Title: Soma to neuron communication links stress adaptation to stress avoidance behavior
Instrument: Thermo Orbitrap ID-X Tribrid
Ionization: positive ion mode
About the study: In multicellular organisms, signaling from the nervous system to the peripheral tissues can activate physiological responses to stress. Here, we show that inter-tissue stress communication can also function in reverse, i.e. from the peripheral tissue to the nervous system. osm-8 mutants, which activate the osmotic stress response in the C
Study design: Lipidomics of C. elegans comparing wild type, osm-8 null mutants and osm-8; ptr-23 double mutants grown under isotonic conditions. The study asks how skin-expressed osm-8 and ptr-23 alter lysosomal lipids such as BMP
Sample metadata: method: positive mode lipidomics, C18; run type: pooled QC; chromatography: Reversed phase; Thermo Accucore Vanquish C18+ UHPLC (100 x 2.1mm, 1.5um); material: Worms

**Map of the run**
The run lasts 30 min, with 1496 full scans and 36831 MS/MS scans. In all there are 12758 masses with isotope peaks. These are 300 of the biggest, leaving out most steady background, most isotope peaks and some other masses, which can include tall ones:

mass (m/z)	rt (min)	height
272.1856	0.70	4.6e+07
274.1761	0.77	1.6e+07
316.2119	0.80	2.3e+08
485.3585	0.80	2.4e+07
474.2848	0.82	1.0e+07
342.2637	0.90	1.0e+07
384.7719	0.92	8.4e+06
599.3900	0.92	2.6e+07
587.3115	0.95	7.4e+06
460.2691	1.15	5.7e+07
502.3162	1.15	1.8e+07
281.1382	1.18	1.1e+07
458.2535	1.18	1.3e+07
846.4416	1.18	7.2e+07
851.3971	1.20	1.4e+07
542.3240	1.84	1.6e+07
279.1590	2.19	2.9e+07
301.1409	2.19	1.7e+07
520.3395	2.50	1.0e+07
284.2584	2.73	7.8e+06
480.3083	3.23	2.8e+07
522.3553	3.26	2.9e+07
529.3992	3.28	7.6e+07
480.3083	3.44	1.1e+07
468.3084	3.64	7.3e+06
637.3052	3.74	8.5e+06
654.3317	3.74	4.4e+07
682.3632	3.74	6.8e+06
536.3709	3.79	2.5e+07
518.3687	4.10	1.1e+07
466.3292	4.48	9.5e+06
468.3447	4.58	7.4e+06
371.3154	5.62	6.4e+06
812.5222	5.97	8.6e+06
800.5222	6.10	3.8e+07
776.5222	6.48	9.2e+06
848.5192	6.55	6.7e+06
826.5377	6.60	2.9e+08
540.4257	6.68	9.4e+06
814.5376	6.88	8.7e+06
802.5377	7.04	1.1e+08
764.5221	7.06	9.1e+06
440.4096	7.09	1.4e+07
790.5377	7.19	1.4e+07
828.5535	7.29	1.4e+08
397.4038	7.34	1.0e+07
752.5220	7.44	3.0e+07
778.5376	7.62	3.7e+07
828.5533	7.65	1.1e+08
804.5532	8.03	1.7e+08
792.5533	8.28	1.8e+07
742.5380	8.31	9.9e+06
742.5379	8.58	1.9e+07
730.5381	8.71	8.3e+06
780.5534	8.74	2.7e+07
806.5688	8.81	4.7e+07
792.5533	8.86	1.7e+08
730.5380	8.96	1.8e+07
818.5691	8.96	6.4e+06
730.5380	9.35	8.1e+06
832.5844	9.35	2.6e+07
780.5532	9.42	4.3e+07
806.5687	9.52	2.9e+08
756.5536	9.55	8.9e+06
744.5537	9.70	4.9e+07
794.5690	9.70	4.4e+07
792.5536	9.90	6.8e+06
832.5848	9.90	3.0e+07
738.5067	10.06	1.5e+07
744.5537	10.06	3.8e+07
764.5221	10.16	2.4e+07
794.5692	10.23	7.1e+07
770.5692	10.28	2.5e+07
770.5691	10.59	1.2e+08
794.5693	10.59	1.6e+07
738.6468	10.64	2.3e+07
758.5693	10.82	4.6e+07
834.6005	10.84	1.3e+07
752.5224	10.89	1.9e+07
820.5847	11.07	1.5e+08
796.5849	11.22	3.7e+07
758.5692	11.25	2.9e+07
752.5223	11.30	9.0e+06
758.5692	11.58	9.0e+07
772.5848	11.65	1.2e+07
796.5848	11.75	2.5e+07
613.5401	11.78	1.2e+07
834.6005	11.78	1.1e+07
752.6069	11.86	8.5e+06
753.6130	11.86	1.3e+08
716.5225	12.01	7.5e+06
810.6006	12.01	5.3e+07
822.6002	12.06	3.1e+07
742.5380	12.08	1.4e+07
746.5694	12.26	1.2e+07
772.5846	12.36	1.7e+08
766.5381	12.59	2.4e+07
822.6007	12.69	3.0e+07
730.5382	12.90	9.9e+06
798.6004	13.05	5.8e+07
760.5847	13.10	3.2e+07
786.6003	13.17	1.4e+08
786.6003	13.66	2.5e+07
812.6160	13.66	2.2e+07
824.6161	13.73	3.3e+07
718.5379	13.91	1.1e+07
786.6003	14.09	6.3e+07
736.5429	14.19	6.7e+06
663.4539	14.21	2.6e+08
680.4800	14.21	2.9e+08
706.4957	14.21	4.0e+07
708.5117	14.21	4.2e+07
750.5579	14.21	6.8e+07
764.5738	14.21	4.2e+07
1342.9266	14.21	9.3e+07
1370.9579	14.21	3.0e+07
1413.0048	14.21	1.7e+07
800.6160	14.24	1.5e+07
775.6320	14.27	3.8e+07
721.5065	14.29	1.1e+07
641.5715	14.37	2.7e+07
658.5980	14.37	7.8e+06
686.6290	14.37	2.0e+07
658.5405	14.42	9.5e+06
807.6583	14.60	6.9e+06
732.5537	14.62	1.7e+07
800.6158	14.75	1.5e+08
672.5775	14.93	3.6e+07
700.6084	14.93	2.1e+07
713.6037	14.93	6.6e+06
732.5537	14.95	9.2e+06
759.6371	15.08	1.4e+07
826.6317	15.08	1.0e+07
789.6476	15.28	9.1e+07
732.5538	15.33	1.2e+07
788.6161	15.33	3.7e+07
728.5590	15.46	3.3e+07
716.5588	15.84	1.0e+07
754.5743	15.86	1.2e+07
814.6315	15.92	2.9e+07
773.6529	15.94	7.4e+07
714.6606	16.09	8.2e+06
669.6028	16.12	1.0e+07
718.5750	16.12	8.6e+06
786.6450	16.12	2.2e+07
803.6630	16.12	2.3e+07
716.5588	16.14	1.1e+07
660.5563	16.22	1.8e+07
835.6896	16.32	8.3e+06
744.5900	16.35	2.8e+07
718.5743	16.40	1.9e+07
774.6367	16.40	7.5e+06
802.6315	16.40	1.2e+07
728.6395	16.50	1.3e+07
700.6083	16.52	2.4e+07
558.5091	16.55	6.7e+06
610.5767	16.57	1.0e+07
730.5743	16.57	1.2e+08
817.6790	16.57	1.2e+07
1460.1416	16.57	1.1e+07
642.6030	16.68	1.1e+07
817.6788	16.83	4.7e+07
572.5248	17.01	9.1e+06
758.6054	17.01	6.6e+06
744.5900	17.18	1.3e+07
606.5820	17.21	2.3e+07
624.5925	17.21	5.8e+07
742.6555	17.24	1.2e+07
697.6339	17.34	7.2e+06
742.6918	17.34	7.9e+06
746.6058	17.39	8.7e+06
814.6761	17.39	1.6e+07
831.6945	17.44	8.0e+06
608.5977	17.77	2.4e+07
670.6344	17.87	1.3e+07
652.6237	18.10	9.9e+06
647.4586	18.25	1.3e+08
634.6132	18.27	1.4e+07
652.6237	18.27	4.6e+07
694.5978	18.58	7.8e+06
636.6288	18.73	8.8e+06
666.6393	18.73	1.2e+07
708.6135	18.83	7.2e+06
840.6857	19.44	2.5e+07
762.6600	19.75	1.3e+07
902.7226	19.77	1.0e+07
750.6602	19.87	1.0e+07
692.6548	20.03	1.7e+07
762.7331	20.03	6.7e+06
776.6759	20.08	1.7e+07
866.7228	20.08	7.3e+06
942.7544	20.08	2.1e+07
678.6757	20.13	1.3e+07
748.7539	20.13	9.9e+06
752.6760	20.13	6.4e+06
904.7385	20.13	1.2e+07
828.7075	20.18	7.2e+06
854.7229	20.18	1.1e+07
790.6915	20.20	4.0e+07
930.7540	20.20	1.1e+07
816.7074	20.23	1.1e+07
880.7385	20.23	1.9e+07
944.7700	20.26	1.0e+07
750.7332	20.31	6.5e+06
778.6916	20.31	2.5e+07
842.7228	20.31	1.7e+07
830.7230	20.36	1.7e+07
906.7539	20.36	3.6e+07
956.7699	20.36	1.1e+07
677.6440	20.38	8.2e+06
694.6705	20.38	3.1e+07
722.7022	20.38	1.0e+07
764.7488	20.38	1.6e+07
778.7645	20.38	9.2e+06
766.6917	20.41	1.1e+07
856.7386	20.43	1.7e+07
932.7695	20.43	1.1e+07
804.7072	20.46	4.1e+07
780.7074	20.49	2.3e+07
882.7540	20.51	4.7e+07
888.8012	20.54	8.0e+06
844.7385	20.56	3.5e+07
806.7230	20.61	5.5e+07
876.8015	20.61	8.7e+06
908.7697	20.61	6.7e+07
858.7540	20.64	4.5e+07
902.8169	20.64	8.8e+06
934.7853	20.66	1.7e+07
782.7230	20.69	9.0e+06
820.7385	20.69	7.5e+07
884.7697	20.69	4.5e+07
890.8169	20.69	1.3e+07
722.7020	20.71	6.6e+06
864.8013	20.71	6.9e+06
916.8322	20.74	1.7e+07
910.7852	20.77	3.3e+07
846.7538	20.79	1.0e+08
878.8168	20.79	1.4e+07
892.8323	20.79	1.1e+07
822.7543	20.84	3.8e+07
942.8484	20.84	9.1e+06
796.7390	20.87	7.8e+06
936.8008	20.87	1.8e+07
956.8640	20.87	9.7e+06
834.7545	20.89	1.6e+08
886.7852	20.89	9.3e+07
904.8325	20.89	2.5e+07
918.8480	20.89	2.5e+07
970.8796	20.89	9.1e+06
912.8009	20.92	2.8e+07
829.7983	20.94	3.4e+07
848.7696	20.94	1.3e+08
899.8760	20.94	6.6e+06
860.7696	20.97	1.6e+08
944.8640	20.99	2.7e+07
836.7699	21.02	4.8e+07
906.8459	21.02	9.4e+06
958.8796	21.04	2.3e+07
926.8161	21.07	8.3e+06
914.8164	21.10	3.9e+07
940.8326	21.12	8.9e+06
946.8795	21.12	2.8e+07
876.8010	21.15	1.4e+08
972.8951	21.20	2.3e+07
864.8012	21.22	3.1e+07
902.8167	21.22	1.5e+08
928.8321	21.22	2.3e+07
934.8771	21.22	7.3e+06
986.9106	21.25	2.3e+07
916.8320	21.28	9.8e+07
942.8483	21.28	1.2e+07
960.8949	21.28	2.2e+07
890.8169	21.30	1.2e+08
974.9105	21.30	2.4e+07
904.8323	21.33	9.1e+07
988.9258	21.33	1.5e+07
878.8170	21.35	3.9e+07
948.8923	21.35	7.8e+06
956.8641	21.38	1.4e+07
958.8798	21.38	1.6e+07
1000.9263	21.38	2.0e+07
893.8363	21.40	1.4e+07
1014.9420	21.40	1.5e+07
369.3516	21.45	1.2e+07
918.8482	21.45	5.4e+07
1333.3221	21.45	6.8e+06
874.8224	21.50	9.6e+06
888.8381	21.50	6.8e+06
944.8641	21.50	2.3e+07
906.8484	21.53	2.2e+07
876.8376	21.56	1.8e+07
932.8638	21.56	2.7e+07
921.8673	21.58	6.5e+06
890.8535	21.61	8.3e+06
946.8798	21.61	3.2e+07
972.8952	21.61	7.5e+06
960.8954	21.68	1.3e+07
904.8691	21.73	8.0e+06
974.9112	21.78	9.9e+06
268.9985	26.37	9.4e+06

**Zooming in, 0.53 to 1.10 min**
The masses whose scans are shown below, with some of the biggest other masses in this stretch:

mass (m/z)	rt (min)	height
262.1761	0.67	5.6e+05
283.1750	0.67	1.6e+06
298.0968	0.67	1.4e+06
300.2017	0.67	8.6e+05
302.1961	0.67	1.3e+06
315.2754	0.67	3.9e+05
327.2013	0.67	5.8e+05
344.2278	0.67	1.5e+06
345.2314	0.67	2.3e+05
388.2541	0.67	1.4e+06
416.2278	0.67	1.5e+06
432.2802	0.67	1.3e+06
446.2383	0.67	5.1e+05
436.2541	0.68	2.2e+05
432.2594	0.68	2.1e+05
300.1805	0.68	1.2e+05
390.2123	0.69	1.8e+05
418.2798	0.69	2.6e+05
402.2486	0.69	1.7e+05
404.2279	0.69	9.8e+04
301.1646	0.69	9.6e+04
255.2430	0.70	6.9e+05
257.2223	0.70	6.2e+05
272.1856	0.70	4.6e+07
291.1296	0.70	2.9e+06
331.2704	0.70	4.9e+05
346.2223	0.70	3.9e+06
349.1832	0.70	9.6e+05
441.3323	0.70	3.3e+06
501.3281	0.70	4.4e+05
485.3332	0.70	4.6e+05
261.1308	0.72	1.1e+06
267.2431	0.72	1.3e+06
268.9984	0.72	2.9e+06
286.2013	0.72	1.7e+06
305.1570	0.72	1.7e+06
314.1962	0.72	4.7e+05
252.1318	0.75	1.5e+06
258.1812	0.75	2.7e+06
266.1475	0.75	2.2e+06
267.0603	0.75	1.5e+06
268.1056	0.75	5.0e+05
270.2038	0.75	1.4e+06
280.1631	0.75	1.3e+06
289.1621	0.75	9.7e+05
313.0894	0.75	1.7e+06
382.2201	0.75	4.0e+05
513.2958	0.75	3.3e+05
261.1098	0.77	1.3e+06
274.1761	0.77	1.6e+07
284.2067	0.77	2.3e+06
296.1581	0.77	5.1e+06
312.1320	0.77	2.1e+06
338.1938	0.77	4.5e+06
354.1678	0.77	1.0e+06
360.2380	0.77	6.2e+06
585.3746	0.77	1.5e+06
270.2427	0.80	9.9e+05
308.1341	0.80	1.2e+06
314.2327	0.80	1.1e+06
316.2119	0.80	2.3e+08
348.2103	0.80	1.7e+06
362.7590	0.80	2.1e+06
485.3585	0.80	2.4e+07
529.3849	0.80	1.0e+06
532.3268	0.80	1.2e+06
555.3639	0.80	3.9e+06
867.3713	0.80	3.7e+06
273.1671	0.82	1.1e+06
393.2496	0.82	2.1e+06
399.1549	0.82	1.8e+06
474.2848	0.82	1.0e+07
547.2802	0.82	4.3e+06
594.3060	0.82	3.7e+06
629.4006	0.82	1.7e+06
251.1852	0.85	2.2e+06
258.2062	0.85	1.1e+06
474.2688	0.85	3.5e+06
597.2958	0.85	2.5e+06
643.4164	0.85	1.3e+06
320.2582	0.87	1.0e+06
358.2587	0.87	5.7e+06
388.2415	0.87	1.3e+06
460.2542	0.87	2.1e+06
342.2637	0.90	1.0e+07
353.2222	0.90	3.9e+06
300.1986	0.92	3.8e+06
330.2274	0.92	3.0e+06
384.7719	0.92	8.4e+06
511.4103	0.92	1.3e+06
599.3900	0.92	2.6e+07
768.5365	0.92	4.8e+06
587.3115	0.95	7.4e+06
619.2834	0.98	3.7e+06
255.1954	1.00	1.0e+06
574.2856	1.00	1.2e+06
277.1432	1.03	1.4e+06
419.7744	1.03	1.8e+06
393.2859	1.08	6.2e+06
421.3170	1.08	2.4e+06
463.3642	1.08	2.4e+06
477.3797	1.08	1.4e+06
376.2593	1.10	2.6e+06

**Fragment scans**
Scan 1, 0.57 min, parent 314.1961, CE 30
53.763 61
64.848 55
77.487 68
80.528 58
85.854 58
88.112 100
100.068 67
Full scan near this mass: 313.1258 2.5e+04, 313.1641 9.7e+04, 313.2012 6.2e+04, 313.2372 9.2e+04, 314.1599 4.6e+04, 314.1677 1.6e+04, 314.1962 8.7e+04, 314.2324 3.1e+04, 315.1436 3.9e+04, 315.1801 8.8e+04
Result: Ion formula probably C16H28NO5+. A better scan would help confirm this. Some main peaks are unassigned, so the spectrum may be mixed. The spectrum may be mixed.

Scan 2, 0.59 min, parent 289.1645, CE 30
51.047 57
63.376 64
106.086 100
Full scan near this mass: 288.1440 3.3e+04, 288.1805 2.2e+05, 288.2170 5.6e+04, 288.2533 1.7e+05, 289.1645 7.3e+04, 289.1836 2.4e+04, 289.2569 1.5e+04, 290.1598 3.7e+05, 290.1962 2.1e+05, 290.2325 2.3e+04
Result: Composition C14H25O6+; not identified further. This ion alone may not settle the call. Some main peaks are unassigned, so the spectrum may be mixed. The spectrum may be mixed.

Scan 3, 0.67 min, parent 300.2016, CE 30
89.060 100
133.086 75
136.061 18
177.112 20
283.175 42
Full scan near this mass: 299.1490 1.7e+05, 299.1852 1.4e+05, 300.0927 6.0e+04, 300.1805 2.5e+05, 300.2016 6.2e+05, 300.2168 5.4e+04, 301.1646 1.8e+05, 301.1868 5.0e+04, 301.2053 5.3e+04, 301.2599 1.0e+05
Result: C12H26O7, seen as [M+NH4]+; assigned to Hexaethylene glycol, OCCOCCOCCOCCOCCOCCO. Class: Organooxygen compounds.
Chance of each structure for C12H26O7 [M+NH4]+: Hexaethylene glycol, OCCOCCOCCOCCOCCOCCO: 93% | other: 7%
Peak assignments: m/z 89.060 C4H9O2+ (piece *CCOCCO) | m/z 133.086 C6H13O3+ (piece *CCOCCOCCO) | m/z 283.175 C12H27O7+ loss of NH3

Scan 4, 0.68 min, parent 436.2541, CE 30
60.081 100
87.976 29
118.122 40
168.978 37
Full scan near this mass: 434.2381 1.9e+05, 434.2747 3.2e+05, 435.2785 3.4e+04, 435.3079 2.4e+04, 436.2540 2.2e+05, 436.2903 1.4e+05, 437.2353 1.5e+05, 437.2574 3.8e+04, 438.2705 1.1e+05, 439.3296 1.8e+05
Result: Ion formula probably C20H38NO9+. A better scan would help confirm this.

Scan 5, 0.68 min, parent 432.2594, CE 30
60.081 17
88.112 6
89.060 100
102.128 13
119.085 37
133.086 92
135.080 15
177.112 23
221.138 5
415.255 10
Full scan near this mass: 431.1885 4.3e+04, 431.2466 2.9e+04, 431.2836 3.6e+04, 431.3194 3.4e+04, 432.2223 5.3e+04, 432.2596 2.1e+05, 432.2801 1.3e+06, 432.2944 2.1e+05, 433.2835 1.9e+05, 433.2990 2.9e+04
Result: Ion formula probably C21H38NO8+. The call may need more than this one scan. The spectrum may be mixed.
Peak assignments: m/z 89.060 C4H9O2+ | m/z 119.085 C9H11+ | m/z 133.086 C6H13O3+ | m/z 135.080 C9H11O+ | m/z 177.112 C8H17O4+ | m/z 221.138 C10H21O5+

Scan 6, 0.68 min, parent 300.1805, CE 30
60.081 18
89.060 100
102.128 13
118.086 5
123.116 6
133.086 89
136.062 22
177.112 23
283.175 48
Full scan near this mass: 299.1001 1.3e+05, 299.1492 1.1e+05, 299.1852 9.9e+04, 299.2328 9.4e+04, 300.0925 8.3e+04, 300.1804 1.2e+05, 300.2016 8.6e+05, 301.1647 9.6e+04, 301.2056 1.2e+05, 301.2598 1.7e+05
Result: Fragments with one fitting formula: 136.062 C5H6N5+, 133.086 C6H13O3+, 123.116 C9H15+, 118.086 C5H12NO2+, 102.128 C6H16N+, 89.060 C4H9O2+, 60.081 C3H10N+. Commonly read as 136.062 (protonated adenine), 133.086 (polyethylene glycol unit), 89.060 (polyethylene glycol unit), though other structures fit. The spectrum may be mixed.

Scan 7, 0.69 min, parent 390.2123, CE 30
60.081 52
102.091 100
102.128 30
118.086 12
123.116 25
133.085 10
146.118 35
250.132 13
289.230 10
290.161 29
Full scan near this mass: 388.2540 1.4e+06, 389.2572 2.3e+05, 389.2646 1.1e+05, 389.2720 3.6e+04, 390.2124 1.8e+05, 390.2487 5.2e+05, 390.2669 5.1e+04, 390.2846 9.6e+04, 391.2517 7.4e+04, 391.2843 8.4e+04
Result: Composition C18H32NO8+; not identified further. A better scan would help confirm this. The spectrum may be mixed.
Peak assignments: m/z 60.081 C3H10N+ | m/z 102.091 C5H12NO+ | m/z 102.128 C6H16N+ | m/z 118.086 C5H12NO2+ | m/z 123.116 C9H15+ | m/z 133.085 C6H13O3+ | m/z 146.118 C7H16NO2+

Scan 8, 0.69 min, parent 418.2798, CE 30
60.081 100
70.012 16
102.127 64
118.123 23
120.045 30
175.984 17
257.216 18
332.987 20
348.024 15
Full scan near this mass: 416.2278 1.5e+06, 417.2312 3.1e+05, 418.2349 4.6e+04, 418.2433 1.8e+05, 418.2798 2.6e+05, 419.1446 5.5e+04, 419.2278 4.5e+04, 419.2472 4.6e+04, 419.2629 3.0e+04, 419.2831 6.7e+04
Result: Ion formula probably C21H40NO7+. A better scan would help confirm this.
Peak assignments: m/z 60.081 C3H10N+ | m/z 102.127 C6H16N+ | m/z 118.123 C6H16NO+ | m/z 120.045 C7H6NO+

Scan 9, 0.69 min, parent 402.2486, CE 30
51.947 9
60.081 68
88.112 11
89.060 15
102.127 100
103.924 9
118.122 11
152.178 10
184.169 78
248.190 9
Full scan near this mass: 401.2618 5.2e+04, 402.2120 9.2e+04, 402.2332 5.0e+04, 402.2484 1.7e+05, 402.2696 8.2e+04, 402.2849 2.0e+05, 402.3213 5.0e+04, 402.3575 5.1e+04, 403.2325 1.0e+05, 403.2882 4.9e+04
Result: Ion formula probably C20H36NO7+. This ion alone may not settle the call. The spectrum may be mixed.
Peak assignments: m/z 60.081 C3H10N+ | m/z 88.112 C5H14N+ | m/z 89.060 C4H9O2+ | m/z 102.127 C6H16N+ | m/z 118.122 C6H16NO+ | m/z 184.169 C11H22NO+

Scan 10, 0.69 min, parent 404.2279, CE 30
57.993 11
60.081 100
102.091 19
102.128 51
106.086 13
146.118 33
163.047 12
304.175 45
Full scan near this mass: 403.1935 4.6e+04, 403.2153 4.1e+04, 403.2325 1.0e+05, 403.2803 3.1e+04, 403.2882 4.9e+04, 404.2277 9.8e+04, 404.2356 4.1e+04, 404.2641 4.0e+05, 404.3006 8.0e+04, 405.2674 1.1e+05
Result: Fragments with one fitting formula: 146.118 C7H16NO2+, 106.086 C4H12NO2+, 102.128 C6H16N+, 102.091 C5H12NO+, 60.081 C3H10N+. The spectrum may be mixed.

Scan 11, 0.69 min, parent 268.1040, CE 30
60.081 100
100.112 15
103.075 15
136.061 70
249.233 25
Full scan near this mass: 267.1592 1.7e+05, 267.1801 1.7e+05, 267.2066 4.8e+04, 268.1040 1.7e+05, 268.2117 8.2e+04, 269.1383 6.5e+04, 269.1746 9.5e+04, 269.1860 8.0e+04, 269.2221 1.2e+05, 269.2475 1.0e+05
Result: [M+H]+ of C10H13N5O4; a weak lead is Adenosine, Nc1ncnc2c1ncn2C1OC(CO)C(O)C1O or something close to it. The spectrum may be mixed.
Chance of each structure for C10H13N5O4 [M+H]+: Adenosine, Nc1ncnc2c1ncn2C1OC(CO)C(O)C1O: 28% | other: 72%
Peak assignments: m/z 60.081 C3H10N+ | m/z 103.075 C5H11O2+ loss of C5H3N5O2 | m/z 136.061 C5H6N5+ loss of C5H8O4

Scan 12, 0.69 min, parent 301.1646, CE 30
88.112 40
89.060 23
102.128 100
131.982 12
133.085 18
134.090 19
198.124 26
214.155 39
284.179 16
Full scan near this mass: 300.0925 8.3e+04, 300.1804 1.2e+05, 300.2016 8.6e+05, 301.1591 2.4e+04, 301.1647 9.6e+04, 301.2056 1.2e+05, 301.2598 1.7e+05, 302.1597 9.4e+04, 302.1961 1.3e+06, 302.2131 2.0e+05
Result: Ion formula probably C15H25O6+. This ion alone may not settle the call. Some main peaks are unassigned, so the spectrum may be mixed. The spectrum may be mixed.

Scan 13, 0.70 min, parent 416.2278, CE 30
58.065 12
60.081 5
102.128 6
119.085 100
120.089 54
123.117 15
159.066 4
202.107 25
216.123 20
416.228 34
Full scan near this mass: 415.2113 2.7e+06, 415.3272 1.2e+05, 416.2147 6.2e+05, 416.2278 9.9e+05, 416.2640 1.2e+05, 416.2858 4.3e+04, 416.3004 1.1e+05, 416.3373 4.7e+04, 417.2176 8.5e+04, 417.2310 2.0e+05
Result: Fragments with one fitting formula: 123.117 C9H15+, 119.085 C9H11+, 102.128 C6H16N+, 60.081 C3H10N+, 58.065 C3H8N+.

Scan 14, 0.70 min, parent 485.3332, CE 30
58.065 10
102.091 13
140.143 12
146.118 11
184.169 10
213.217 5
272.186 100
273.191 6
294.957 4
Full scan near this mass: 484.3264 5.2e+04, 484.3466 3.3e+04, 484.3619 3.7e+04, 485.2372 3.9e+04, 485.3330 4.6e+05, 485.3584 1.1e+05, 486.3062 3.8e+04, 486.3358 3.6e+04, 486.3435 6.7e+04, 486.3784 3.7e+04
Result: Fragments with one fitting formula: 146.118 C7H16NO2+, 140.143 C9H18N+, 102.091 C5H12NO+, 58.065 C3H8N+. Tentative formulas, best first: C24H45N4O6+ 0.47.

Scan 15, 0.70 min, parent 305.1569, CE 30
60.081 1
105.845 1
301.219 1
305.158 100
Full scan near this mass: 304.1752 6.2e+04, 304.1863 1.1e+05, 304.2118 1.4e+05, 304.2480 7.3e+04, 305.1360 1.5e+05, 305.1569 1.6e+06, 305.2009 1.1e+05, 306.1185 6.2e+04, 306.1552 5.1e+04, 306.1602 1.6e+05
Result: Composition C12H26NaO7+; not identified further. This ion alone may not settle the call.

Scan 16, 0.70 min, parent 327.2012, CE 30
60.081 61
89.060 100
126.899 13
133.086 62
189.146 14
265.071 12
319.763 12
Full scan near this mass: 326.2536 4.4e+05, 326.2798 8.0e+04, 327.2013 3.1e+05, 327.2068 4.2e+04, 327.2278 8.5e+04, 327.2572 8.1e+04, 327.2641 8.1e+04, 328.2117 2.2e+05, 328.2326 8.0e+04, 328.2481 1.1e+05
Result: [M+H]+ of C14H30O8; best candidate, uncertain: heptaethylene glycol, OCCOCCOCCOCCOCCOCCOCCO. Class: Organooxygen compounds. The spectrum may be mixed.
Chance of each structure for C14H30O8 [M+H]+: heptaethylene glycol, OCCOCCOCCOCCOCCOCCOCCO: 64% | other: 36%
Peak assignments: m/z 89.060 C4H9O2+ | m/z 133.086 C6H13O3+ loss of C8H18O5

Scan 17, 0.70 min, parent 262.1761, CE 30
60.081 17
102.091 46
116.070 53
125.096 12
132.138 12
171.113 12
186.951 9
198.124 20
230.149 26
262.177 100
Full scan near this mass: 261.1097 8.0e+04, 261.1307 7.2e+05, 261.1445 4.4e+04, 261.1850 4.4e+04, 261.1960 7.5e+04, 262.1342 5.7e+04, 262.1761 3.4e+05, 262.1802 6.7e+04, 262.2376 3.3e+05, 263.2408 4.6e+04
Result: Mass differences fit CH4O to 230.149. Tentative formulas, best first: C11H24N3O4+ 0.83. Top candidate: [M+H]+ of C11H23N3O4. Under C11H24N3O4+: assigned product ions: 230.149 C10H20N3O3+, 198.124 C9H16N3O2+, 171.113 C8H15N2O2+, 132.138 C7H18NO+, 125.096 C8H13O+, 116.070 C5H10NO2+, 102.091 C5H12NO+, 60.081 C3H10N+. The spectrum may be mixed.

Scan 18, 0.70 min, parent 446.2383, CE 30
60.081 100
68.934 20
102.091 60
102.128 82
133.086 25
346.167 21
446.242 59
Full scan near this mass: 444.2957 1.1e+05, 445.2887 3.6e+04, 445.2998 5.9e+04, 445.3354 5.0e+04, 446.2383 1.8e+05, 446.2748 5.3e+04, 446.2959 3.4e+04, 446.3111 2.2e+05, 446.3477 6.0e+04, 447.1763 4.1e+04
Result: Fragments with one fitting formula: 133.086 C6H13O3+, 102.128 C6H16N+, 102.091 C5H12NO+, 60.081 C3H10N+. Commonly read as 133.086 (polyethylene glycol unit), though other structures fit. Tentative formulas, best first: C21H36NO9+ 0.72. The spectrum may be mixed.

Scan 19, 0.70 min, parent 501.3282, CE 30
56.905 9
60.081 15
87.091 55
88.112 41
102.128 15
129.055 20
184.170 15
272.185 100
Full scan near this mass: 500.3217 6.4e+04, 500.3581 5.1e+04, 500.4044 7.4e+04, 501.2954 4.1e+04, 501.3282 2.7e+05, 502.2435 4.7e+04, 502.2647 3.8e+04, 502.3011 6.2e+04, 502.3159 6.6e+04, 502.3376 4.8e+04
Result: Fragments with one fitting formula: 129.055 C6H9O3+, 88.112 C5H14N+, 87.091 C4H11N2+, 60.081 C3H10N+. Tentative formulas, best first: C24H45N4O7+ 0.22.

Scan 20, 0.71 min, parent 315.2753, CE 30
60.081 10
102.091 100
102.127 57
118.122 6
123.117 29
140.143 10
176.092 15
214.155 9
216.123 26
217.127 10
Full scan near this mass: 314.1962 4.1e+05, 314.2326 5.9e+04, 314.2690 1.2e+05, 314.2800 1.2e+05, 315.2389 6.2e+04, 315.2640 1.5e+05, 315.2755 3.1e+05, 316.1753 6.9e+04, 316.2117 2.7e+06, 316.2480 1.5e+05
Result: Tentative formulas, best first: C16H35N4O2+ 0.75. Top candidate: [M+H]+ of C16H34N4O2. Under C16H35N4O2+: peaks explained: 214.155 C10H20N3O2+, 140.143 C9H18N+, 123.117 C9H15+, 118.122 C6H16NO+, 102.127 C6H16N+, 102.091 C5H12NO+, 60.081 C3H10N+. The spectrum may be mixed.

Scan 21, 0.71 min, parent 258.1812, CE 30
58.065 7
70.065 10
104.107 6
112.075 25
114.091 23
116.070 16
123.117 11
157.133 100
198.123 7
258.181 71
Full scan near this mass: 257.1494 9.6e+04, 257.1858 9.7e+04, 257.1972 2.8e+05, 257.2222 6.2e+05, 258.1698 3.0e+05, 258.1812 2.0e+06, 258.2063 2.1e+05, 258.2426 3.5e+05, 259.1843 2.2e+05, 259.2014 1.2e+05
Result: Ion formula probably C12H24N3O3+.
Peak assignments: m/z 58.065 C3H8N+ | m/z 70.065 C4H8N+ loss of C8H16N2O3 | m/z 104.107 C5H14NO+ loss of C7H10N2O2 | m/z 112.075 C6H10NO+ loss of C6H14N2O2 | m/z 114.091 C6H12NO+ loss of C6H12N2O2 | m/z 116.070 C5H10NO2+ loss of C7H14N2O | m/z 123.117 C9H15+ loss of C3H9N3O3 | m/z 157.133 C8H17N2O+ loss of C4H7NO2 | m/z 198.123 C9H16N3O2+ loss of C3H8O | m/z 258.181 C12H24N3O3+ (precursor)

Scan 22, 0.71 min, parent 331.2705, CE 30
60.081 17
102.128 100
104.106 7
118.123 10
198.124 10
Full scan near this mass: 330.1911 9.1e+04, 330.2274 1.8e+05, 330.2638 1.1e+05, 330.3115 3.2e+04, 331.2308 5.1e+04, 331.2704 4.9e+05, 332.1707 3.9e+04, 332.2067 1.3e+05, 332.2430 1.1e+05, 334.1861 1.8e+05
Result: Tentative formulas, best first: C16H35N4O3+ 0.54. Top candidate: [M+H]+ of C16H34N4O3. Under C16H35N4O3+: assigned ions: 118.123 C6H16NO+, 102.128 C6H16N+, 60.081 C3H10N+.

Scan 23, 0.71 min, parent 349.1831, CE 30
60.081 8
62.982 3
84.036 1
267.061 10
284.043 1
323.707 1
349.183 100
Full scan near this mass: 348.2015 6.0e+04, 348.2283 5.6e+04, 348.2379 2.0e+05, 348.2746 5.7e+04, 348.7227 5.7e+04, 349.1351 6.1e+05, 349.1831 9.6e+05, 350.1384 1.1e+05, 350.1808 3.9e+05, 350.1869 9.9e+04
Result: Comes out with scan 16, and the two masses fit one molecule, C14H30O8, as [M+H]+ there and [M+Na]+ here. That would make the ion C14H30NaO8+.

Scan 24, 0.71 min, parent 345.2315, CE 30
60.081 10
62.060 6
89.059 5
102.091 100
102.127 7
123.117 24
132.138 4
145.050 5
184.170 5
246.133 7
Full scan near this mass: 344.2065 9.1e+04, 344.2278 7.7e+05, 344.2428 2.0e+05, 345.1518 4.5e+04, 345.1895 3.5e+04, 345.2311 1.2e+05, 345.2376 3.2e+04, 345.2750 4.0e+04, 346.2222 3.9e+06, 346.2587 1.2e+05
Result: Composition C14H34NO8+; not identified further. Class: Organooxygen compounds. The selected precursor is its M+1 isotope peak. The spectrum may be mixed.

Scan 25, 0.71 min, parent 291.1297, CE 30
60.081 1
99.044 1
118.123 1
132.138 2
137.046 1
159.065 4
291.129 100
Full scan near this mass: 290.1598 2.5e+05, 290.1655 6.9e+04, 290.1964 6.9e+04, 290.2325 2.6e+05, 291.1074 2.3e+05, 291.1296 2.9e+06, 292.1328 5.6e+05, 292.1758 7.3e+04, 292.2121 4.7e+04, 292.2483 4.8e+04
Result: Formula C10H18N4O6 ([M+H]+), rings plus double bonds: 4. No structure assigned.
Peak assignments: m/z 60.081 C3H10N+ | m/z 99.044 C5H7O2+ loss of C5H12N4O4 | m/z 118.123 C6H16NO+ loss of C4H3N3O5 | m/z 132.138 C7H18NO+ loss of C3HN3O5 | m/z 137.046 C5H5N4O+ | m/z 159.065 C7H11O4+ loss of C3H8N4O2 | m/z 291.129 C10H19N4O6+ (precursor)

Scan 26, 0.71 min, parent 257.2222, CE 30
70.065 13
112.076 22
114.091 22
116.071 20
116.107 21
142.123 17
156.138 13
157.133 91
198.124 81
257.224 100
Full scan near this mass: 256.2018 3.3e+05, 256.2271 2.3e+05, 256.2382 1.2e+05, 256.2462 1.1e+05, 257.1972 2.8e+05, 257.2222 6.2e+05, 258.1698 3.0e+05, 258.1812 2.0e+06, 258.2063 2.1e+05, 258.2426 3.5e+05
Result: Fragments with one fitting formula: 157.133 C8H17N2O+, 156.138 C9H18NO+, 142.123 C8H16NO+, 116.107 C6H14NO+, 116.071 C5H10NO2+, 114.091 C6H12NO+, 112.076 C6H10NO+, 70.065 C4H8N+. The spectrum may be mixed.

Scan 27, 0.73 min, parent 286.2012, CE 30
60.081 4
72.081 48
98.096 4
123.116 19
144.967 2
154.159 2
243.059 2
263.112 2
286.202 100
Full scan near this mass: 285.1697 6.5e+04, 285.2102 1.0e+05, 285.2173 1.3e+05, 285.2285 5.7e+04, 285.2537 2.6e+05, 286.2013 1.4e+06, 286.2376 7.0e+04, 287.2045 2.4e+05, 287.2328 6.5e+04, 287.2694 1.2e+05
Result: Composition C15H28NO4+; not identified further. Class: Fatty Acyls.
Peak assignments: m/z 60.081 C3H10N+ | m/z 72.081 C4H10N+ | m/z 98.096 C6H12N+ loss of C9H16O4 | m/z 123.116 C9H15+ loss of C6H13NO4 | m/z 154.159 C10H20N+ loss of C5H8O4 | m/z 286.202 C15H28NO4+ (precursor)

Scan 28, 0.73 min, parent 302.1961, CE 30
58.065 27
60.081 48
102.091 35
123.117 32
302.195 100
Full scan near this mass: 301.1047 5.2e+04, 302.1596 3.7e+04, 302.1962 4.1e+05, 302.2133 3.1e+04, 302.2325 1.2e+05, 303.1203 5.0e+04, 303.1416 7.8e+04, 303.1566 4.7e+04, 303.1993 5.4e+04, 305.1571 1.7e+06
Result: Composition C15H28NO5+; not identified further.
Peak assignments: m/z 58.065 C3H8N+ | m/z 60.081 C3H10N+ | m/z 102.091 C5H12NO+ | m/z 123.117 C9H15+ loss of C6H13NO5 | m/z 302.195 C15H28NO5+ (precursor)

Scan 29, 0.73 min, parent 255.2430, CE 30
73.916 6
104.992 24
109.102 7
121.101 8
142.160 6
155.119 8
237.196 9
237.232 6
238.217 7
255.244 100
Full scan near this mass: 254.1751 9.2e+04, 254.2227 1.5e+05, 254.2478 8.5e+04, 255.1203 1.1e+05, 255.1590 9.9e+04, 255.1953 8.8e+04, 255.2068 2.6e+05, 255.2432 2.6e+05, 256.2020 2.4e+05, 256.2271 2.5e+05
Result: Not annotated. The spectrum may be mixed.

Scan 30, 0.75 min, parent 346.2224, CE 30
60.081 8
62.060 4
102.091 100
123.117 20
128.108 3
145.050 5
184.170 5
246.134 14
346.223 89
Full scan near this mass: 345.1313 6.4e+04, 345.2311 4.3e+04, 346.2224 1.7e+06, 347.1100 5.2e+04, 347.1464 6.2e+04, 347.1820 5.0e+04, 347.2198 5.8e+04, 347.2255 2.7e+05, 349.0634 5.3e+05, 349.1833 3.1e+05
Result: C17H32NO6+; most likely C17H31NO6 as [M+H]+. No structure assigned.
Chance of each structure for C17H31NO6 [M+H]+: CC1(C)CC(OC(=O)CCC(=O)OCCO)CC(C)(C)N1CCO (in silico): 16% | CC1(C)CC(OCCOC(=O)CCC(=O)O)CC(C)(C)N1CCO (in silico): 5% | other: 79%
Peak assignments: m/z 60.081 C3H10N+ | m/z 102.091 C5H12NO+ | m/z 123.117 C9H15+ | m/z 145.050 C6H9O4+ | m/z 184.170 C11H22NO+ loss of C6H10O5 | m/z 246.134 C11H20NO5+ loss of C6H12O | m/z 346.223 C17H32NO6+ (precursor)

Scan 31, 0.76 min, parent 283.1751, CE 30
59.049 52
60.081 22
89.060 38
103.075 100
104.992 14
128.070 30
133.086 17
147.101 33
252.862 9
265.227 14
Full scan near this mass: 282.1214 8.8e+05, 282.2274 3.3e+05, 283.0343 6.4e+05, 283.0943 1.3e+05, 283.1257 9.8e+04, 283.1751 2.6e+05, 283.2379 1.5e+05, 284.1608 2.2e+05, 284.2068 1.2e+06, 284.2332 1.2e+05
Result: Elutes with scan 3, and the two masses fit one molecule, C12H26O7, as [M+NH4]+ there and [M+H]+ here. That would make the ion C12H27O7+.
Chance of each structure for C12H26O7 [M+H]+: COCCOCCOCCOCCOCCOCO: 34% | COCCOCCOCCOCCOCC(O)CO: 8% | other: 58%
Peak assignments: m/z 59.049 C3H7O+ | m/z 89.060 C4H9O2+ loss of C8H18O5 | m/z 103.075 C5H11O2+ loss of C7H16O5 | m/z 133.086 C6H13O3+ loss of C6H14O4 | m/z 147.101 C7H15O3+ loss of C5H12O4

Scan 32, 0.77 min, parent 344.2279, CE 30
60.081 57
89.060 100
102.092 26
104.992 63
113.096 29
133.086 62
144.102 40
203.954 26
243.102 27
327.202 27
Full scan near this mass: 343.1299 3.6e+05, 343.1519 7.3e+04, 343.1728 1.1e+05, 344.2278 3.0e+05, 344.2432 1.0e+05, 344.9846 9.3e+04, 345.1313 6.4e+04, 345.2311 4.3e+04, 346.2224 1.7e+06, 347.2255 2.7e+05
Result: Appears at about the same time as scan 16, and the two masses fit one molecule, C14H30O8, as [M+H]+ there and [M+NH4]+ here. So this ion is probably C14H34NO8+.
Peak assignments: m/z 89.060 C4H9O2+ | m/z 113.096 C7H13O+ | m/z 133.086 C6H13O3+

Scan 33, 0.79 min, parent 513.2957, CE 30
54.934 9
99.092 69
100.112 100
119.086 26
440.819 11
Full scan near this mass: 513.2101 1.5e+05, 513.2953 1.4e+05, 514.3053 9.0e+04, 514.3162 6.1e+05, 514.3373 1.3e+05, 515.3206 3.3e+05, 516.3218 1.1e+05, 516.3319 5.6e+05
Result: Fragments with one fitting formula: 119.086 C9H11+, 100.112 C6H14N+, 99.092 C5H11N2+. Tentative formulas, best first: C29H41N2O6+ 0.49. The spectrum may be mixed.

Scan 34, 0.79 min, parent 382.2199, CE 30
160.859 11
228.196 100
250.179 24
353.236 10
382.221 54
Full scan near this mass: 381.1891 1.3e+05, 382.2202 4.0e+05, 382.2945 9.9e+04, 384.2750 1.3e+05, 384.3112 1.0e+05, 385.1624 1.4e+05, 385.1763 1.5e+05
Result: Composition C18H33NNaO6+; not identified further. This ion alone may not settle the call.
Peak assignments: m/z 228.196 C13H26NO2+ loss of C5H7NaO4 | m/z 250.179 C15H24NO2+ | m/z 382.221 C18H33NNaO6+ (precursor)

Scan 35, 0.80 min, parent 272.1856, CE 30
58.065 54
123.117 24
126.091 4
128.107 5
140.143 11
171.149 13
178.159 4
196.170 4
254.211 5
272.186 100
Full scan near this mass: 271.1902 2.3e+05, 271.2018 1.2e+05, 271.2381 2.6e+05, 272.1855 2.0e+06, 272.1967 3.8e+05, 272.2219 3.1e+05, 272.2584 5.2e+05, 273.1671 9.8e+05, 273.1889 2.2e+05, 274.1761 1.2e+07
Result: C14H26NO4+; most likely C14H25NO4 as [M+H]+. No structure assigned. Class: Fatty Acyls.
Chance of each structure for C14H25NO4 [M+H]+: COC(=O)CCC(=O)OC1CC(C)(C)NC(C)(C)C1: 25% | CC1(C)CC(OC(=O)CCCC(=O)O)CC(C)(C)N1: 23% | CC(CC(=O)OC1CC(C)(C)NC(C)(C)C1)C(=O)O: 4% | other: 48%
Peak assignments: m/z 58.065 C3H8N+ | m/z 123.117 C9H15+ loss of C5H11NO4 | m/z 126.091 C7H12NO+ loss of C7H14O3 | m/z 128.107 C7H14NO+ loss of C7H12O3 | m/z 140.143 C9H18N+ loss of C5H8O4 | m/z 178.159 C12H20N+ loss of C2H6O4 | m/z 196.170 C12H22NO+ loss of C2H4O3 | m/z 272.186 C14H26NO4+ (precursor)

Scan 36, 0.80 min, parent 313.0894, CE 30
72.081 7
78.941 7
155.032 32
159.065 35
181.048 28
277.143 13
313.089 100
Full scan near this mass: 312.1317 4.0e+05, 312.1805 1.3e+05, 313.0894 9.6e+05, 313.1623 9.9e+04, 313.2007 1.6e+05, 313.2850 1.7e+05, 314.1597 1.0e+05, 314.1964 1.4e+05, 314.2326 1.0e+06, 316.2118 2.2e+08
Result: C12H18NaO8+; most likely C12H18O8 as [M+Na]+. No structure assigned.
Chance of each structure for C12H18O8 [M+Na]+: COC(=O)CCC(=O)OCCOC(=O)CCC(=O)OC: 17% | 2-(2-acetyloxypropanoyloxy)ethyl 2-acetyloxypropanoate, CC(=O)OC(C)C(=O)OCCOC(=O)C(C)OC(C)=O: 11% | 2,3-diacetyloxypropyl 2-acetyloxypropanoate, CC(=O)OCC(COC(=O)C(C)OC(C)=O)OC(C)=O: 10% | 2-(3-acetyloxypropanoyloxy)ethyl 3-acetyloxypropanoate, CC(=O)OCCC(=O)OCCOC(=O)CCOC(C)=O: 9% | other: 53%
Peak assignments: m/z 155.032 C5H8NaO4+ loss of C7H10O4 | m/z 159.065 C7H11O4+ loss of C5H7NaO4 | m/z 181.048 C7H10NaO4+ loss of C5H8O4 | m/z 313.089 C12H18NaO8+ (precursor)

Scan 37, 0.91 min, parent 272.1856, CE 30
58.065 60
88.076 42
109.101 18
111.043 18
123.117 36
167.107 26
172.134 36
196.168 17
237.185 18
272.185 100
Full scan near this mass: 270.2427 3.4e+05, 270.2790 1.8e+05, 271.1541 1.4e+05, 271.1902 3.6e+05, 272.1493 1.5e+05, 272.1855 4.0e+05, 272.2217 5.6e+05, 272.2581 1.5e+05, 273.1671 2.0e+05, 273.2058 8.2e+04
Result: Composition C14H26NO4+; not identified further.
Peak assignments: m/z 58.065 C3H8N+ | m/z 88.076 C4H10NO+ loss of C10H16O3 | m/z 109.101 C8H13+ loss of C6H13NO4 | m/z 111.043 C6H7O2+ loss of C8H19NO2 | m/z 123.117 C9H15+ loss of C5H11NO4 | m/z 167.107 C10H15O2+ loss of C4H11NO2 | m/z 172.134 C9H18NO2+ loss of C5H8O2 | m/z 196.168 C12H22NO+ loss of C2H4O3 | m/z 272.185 C14H26NO4+ (precursor)

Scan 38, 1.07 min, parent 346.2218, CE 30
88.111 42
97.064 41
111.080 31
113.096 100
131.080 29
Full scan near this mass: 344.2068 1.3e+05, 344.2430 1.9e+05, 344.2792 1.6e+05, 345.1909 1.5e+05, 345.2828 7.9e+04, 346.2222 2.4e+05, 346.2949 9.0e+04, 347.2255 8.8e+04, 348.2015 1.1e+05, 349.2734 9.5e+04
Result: Ion formula probably C17H32NO6+. A better scan would help confirm this.
Peak assignments: m/z 88.111 C5H14N+ | m/z 97.064 C6H9O+ | m/z 111.080 C7H11O+ | m/z 113.096 C7H13O+

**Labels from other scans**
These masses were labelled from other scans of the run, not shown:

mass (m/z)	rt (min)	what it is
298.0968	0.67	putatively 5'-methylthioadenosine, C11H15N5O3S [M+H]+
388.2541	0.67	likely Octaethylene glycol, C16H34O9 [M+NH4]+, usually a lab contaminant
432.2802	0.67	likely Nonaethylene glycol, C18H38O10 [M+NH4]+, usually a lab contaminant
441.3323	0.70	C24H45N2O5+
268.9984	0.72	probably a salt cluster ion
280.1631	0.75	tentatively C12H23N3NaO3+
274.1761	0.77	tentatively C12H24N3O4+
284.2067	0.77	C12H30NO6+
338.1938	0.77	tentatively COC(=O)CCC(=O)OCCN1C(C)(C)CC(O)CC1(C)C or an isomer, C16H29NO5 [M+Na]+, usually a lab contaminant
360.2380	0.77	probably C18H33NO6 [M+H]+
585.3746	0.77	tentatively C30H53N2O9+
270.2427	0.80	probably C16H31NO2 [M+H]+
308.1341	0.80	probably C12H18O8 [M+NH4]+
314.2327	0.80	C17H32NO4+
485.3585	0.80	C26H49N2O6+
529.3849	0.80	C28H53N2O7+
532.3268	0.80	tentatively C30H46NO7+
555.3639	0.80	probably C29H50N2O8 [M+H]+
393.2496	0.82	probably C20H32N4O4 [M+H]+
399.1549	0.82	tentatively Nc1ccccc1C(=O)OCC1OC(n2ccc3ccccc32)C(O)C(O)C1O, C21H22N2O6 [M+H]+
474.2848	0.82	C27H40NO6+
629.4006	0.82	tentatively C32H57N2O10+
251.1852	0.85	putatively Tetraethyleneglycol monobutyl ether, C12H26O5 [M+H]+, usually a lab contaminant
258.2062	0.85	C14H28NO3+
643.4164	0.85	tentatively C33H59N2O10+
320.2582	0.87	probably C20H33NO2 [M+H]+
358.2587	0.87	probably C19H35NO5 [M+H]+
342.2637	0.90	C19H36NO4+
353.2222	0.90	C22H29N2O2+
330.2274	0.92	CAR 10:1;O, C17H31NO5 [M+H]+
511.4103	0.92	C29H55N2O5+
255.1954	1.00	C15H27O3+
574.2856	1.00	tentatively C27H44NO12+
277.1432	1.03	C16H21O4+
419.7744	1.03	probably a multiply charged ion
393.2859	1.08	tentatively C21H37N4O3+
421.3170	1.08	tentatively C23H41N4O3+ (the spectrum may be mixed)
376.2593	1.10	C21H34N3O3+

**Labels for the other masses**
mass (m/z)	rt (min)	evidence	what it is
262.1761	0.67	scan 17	unlabelled
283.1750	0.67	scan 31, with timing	probably [M+H]+ of the molecule that gives 300.2017 (Hexaethylene glycol), usually a lab contaminant
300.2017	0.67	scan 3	Hexaethylene glycol, C12H26O7 [M+NH4]+, usually a lab contaminant
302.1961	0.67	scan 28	C15H28NO5+
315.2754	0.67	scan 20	unlabelled
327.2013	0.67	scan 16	tentatively heptaethylene glycol, C14H30O8 [M+H]+ (the spectrum may be mixed), usually a lab contaminant
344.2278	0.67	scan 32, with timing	probably [M+NH4]+ of the molecule that gives 327.2013 (tentatively heptaethylene glycol), usually a lab contaminant
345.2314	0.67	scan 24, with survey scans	probably an isotope peak of 344.2278
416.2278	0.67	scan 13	unlabelled
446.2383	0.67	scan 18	unlabelled
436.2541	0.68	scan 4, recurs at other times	tentatively C20H38NO9+ (perhaps background, or a peak's tail)
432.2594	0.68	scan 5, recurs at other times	tentatively C21H38NO8+ (the spectrum may be mixed) (perhaps background, or a peak's tail)
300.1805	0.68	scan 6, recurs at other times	unlabelled (perhaps background, or a peak's tail)
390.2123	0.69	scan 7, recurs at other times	probably C18H32NO8+ (the spectrum may be mixed) (perhaps background, or a peak's tail)
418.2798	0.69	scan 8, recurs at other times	tentatively C21H40NO7+ (perhaps background, or a peak's tail)
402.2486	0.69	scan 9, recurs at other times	tentatively C20H36NO7+ (the spectrum may be mixed) (perhaps background, or a peak's tail)
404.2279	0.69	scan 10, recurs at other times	unlabelled (perhaps background, or a peak's tail)
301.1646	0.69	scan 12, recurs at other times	tentatively C15H25O6+ (the spectrum may be mixed) (perhaps background, or a peak's tail)
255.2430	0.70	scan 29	unlabelled
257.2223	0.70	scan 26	unlabelled
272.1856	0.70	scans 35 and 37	probably C14H25NO4 [M+H]+
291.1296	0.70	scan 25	probably C10H18N4O6 [M+H]+
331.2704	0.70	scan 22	unlabelled
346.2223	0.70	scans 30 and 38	probably C17H31NO6 [M+H]+
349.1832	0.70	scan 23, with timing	probably [M+Na]+ of the molecule that gives 327.2013 (tentatively heptaethylene glycol), usually a lab contaminant
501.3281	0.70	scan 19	unlabelled
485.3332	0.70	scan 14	unlabelled
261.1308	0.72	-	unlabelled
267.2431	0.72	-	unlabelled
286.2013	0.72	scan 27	C15H28NO4+
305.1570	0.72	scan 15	probably C12H26NaO7+
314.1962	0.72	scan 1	tentatively C16H28NO5+ (the spectrum may be mixed)
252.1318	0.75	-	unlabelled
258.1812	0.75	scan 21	tentatively C12H24N3O3+
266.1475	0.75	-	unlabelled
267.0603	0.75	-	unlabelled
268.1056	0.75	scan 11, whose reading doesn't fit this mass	unlabelled
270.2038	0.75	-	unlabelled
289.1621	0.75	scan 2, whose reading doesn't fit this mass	unlabelled
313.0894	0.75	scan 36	probably C12H18O8 [M+Na]+
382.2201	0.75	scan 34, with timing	probably [M+Na]+ of the molecule that gives 360.2380 (C18H33NO6)
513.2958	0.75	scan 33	unlabelled
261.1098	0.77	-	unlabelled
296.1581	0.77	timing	probably [M+Na]+ of the molecule that gives 274.1761 (tentatively C12H23N3O4)
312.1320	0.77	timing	probably [M+K]+ of the molecule that gives 274.1761 (tentatively C12H23N3O4)
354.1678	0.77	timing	probably [M+K]+ of the molecule that gives 338.1938 (tentatively COC(=O)CCC(=O)OCCN1C(C)(C)CC(O)CC1(C)C or an isomer), usually a lab contaminant
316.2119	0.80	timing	probably [M+H]+ of the molecule that gives 338.1938 (tentatively COC(=O)CCC(=O)OCCN1C(C)(C)CC(O)CC1(C)C or an isomer), usually a lab contaminant
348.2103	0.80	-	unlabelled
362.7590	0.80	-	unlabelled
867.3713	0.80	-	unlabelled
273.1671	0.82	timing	probably [M+Na]+ of the molecule that gives 251.1852 (putatively Tetraethyleneglycol monobutyl ether), usually a lab contaminant
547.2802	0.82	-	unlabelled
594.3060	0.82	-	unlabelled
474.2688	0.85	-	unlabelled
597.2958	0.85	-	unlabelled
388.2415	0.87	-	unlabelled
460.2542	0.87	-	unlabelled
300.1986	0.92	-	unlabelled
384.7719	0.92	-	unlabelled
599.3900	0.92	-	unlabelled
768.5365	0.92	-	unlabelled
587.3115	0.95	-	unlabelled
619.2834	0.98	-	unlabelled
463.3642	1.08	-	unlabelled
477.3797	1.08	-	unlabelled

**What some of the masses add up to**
- At 0.67 min, 2 masses probably come from one molecule, Hexaethylene glycol (C12H26O7), usually a lab contaminant: 300.2017 [M+NH4]+ and 283.1750 [M+H]+.
- At 0.67 min, 3 masses probably come from one molecule, tentatively heptaethylene glycol (C14H30O8), usually a lab contaminant: 327.2013 [M+H]+, 349.1832 [M+Na]+ and 344.2278 [M+NH4]+.
- At 0.77 min, 3 masses probably come from one molecule, tentatively COC(=O)CCC(=O)OCCN1C(C)(C)CC(O)CC1(C)C or an isomer (C16H29NO5), usually a lab contaminant: 338.1938 [M+Na]+, 316.2119 [M+H]+ and 354.1678 [M+K]+.
- At 0.77 min, 2 masses probably come from one molecule, C18H33NO6: 360.2380 [M+H]+ and 382.2201 [M+Na]+.
- At 0.77 min, 3 masses probably come from one molecule, C12H23N3O4: 274.1761 [M+H]+, 296.1581 [M+Na]+ and 312.1320 [M+K]+.
- At 0.85 min, 2 masses probably come from one molecule, putatively Tetraethyleneglycol monobutyl ether (C12H26O5), usually a lab contaminant: 251.1852 [M+H]+ and 273.1671 [M+Na]+.